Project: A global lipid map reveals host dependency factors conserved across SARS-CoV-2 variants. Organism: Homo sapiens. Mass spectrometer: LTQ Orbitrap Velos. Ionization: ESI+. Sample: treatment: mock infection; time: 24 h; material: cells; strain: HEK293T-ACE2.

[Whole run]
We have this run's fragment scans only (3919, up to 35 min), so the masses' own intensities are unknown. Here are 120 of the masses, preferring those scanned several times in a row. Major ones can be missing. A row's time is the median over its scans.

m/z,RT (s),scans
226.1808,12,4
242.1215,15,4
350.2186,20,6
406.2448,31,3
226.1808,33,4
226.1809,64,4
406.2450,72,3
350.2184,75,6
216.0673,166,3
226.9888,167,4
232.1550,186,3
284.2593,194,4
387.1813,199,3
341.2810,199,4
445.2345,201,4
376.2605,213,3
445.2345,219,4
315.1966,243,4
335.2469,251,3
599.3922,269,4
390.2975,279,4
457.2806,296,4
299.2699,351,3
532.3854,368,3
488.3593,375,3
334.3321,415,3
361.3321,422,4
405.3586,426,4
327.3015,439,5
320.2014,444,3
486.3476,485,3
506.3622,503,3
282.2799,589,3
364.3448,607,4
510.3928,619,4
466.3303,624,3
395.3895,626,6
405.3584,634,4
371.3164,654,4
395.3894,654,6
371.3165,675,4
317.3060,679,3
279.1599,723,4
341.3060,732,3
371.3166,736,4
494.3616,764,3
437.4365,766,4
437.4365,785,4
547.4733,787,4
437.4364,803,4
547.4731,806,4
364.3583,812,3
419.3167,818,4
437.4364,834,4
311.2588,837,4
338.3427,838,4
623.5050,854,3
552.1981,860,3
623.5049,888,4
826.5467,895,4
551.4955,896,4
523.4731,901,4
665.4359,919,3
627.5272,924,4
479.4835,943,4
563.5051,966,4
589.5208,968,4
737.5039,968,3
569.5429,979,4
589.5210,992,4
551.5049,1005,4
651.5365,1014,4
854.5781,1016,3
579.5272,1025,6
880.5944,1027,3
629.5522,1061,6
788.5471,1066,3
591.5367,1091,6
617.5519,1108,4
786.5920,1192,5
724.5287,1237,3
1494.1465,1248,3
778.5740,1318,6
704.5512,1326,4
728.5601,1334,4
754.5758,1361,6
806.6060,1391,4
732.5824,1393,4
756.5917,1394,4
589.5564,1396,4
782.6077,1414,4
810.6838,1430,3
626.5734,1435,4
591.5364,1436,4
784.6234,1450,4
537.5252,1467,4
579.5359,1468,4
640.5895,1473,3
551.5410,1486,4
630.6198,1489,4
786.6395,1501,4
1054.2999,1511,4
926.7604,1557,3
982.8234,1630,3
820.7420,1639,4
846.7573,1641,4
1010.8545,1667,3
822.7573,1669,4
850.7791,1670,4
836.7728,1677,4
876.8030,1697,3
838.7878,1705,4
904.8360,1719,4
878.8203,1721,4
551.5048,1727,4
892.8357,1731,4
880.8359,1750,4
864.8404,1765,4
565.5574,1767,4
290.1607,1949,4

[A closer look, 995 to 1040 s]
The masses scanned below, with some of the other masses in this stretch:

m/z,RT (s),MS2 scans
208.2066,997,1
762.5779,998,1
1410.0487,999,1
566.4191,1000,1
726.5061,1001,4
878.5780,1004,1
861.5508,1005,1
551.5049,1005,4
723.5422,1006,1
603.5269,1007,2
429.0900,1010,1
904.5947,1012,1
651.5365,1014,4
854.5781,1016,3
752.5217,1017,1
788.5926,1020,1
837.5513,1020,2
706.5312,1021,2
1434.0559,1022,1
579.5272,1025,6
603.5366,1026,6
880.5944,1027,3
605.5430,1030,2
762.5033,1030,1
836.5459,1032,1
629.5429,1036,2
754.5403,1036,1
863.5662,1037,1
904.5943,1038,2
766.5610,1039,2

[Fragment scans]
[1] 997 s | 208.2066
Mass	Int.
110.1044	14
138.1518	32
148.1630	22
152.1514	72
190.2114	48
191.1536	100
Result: Best ion formula, uncertain: C14H26N+. Much of the strong signal is not assigned to this ion.

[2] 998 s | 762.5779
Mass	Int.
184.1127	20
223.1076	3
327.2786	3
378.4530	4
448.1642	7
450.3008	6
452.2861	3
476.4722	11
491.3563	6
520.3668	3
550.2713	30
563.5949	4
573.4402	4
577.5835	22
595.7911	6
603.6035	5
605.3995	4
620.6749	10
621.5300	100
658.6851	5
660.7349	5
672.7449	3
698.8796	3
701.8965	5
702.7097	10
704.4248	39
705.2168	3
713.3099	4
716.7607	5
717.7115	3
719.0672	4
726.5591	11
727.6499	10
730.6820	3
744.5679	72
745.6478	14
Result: Precursor loses H2O to 744.5679, 2 H2O to 726.5591. No confident formula. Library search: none.

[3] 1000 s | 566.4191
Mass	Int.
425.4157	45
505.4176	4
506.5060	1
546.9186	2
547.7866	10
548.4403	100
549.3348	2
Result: Best ion formula, uncertain: C29H61NO7P+. Much of the strong signal is not assigned to this ion.

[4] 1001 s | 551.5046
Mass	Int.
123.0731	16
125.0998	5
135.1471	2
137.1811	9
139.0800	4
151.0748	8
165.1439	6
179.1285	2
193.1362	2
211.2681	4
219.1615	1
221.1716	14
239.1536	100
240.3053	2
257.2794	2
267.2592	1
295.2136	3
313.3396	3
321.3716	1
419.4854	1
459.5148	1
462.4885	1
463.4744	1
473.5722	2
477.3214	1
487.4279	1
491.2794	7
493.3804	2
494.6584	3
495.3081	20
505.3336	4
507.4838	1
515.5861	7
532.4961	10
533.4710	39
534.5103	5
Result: Composition C35H67O4+; not identified further. This scan alone may not settle the call. Much of the strong signal is not assigned to this ion.

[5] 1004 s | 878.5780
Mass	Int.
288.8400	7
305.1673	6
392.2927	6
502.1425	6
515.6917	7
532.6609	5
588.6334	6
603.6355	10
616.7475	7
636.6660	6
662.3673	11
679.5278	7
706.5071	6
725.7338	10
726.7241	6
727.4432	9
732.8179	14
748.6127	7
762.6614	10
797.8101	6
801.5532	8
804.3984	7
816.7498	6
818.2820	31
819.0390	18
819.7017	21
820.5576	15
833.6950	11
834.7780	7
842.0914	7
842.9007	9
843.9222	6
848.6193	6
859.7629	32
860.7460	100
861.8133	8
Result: Best ion formula, uncertain: C45H85NO13P+. Much of the strong signal is not assigned to this ion.

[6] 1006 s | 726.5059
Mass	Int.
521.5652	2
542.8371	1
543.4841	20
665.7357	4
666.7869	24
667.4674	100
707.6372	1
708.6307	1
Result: Ion C38H74NNaO8P+, likely [M+Na]+ of C38H74NO8P; structure open. This scan alone may not settle the call. Estimated probability 0.81.
Annotated peaks: m/z 667.4674 C36H69NaO7P+ (loss of C2H5NO)

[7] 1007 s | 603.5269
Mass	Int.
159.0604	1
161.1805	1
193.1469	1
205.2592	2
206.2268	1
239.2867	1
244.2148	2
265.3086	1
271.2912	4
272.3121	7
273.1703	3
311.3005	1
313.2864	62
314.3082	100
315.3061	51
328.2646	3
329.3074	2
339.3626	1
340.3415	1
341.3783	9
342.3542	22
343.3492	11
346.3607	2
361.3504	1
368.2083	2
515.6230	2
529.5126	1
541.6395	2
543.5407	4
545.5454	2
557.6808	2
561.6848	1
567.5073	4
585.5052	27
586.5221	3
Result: Best ion formula, uncertain: C39H69O4+. The selected precursor is its M+2 isotope peak.

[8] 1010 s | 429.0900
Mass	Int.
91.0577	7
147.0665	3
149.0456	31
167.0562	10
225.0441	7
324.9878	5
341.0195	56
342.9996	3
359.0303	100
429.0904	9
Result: Reads as siloxane background ion. Estimated probability 0.95.

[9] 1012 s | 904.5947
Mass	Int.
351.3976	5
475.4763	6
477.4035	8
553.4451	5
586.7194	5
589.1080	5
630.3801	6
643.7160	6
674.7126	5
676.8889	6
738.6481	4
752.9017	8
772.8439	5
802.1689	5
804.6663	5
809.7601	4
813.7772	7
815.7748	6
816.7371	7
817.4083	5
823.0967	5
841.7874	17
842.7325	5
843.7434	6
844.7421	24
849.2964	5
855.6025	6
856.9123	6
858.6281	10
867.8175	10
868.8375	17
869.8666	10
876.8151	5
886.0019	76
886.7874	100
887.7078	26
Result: Best ion formula, uncertain: C47H87NO13P+. This scan alone may not settle the call. Much of the strong signal is not assigned to this ion.

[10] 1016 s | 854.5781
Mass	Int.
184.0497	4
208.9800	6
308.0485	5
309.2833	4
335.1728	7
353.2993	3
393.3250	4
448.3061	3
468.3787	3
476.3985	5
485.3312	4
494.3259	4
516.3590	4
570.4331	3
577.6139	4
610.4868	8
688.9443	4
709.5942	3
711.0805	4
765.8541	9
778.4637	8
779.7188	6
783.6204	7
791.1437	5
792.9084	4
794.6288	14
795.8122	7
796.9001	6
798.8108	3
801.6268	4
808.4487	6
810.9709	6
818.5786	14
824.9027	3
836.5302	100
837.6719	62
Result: Best ion formula, uncertain: C43H85NO13P+. Much of the strong signal is not assigned to this ion.

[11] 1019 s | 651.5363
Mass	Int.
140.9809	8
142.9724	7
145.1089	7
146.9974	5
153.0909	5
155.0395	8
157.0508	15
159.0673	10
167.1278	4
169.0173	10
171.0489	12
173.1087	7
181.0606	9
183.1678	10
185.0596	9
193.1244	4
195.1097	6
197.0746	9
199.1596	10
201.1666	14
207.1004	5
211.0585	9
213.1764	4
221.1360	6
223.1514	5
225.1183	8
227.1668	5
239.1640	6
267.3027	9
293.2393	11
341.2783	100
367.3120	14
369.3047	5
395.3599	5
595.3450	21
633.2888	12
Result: Best ion formula, uncertain: C43H71O4+. This scan alone may not settle the call. Much of the strong signal is not assigned to this ion.

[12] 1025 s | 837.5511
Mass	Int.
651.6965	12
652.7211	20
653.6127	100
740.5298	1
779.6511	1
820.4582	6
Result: A weak lead: PS 40:6, C46H78NO10P, [M+H]+. The selected precursor is its M+1 isotope peak. Estimated probability 0.67.

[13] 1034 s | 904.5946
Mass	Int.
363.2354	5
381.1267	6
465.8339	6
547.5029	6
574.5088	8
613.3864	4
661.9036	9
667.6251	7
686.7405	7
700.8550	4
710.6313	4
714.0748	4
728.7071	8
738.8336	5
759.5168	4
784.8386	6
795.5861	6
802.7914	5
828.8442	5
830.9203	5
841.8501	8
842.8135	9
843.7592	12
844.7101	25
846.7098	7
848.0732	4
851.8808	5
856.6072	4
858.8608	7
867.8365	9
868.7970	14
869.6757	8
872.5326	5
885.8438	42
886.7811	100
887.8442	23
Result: Best ion formula, uncertain: C47H87NO13P+. Much of the strong signal is not assigned to this ion.

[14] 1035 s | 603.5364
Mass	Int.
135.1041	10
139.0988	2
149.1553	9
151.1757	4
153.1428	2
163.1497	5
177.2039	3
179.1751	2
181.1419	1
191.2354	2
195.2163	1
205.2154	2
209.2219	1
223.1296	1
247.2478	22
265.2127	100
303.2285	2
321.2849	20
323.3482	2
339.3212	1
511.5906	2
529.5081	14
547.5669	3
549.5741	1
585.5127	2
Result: Best ion formula, uncertain: C39H71O4+. Much of the strong signal is not assigned to this ion.

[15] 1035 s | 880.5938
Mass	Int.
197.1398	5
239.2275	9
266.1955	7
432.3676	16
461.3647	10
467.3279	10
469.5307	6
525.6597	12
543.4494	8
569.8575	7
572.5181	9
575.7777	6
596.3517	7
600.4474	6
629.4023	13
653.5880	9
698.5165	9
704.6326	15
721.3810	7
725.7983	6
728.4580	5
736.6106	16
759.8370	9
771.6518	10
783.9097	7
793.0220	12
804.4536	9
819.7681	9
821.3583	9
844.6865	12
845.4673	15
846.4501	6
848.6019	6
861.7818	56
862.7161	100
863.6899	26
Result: Best ion formula, uncertain: C45H87NO13P+. Much of the strong signal is not assigned to this ion.

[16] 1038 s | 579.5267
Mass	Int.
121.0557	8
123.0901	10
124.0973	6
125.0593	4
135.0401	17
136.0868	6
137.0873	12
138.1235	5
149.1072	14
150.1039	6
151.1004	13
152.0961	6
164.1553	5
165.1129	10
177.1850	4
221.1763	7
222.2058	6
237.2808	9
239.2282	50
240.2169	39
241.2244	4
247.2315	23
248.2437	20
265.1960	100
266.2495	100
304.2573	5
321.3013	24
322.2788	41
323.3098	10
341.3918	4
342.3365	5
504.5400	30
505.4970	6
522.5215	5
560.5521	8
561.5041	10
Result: Fragments with one fitting formula: 149.1072 C9H13N2+, 136.0868 C7H10N3+. No confident formula. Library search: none.

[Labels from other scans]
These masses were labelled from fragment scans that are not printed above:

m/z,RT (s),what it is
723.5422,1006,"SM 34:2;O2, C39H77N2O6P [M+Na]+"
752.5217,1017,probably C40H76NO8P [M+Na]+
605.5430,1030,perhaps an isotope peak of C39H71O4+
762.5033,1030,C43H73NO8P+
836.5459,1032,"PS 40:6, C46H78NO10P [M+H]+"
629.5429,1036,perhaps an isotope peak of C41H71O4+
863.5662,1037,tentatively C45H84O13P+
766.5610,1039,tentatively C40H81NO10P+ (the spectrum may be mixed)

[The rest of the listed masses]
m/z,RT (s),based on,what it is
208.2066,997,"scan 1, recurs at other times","tentatively C14H26N+ (the spectrum may be mixed) (perhaps background, or a peak's tail)"
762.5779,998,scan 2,unknown
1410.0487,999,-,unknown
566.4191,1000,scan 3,tentatively C29H61NO7P+ (the spectrum may be mixed)
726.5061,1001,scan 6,probably C38H74NO8P [M+Na]+
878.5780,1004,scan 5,tentatively C45H85NO13P+ (the spectrum may be mixed)
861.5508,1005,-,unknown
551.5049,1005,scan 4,probably C35H67O4+ (the spectrum may be mixed)
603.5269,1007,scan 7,perhaps an isotope peak of C39H69O4+
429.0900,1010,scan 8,probably a siloxane background ion
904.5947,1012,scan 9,tentatively C47H87NO13P+ (the spectrum may be mixed)
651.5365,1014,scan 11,tentatively C43H71O4+ (the spectrum may be mixed)
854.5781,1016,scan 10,tentatively C43H85NO13P+ (the spectrum may be mixed)
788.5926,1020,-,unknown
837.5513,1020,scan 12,perhaps an isotope peak of C46H79NO10P+
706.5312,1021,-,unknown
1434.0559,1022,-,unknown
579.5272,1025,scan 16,unknown
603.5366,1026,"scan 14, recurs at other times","tentatively C39H71O4+ (the spectrum may be mixed) (perhaps background, or a peak's tail)"
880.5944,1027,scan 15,tentatively C45H87NO13P+ (the spectrum may be mixed)
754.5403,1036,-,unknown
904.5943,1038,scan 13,tentatively C47H87NO13P+ (the spectrum may be mixed)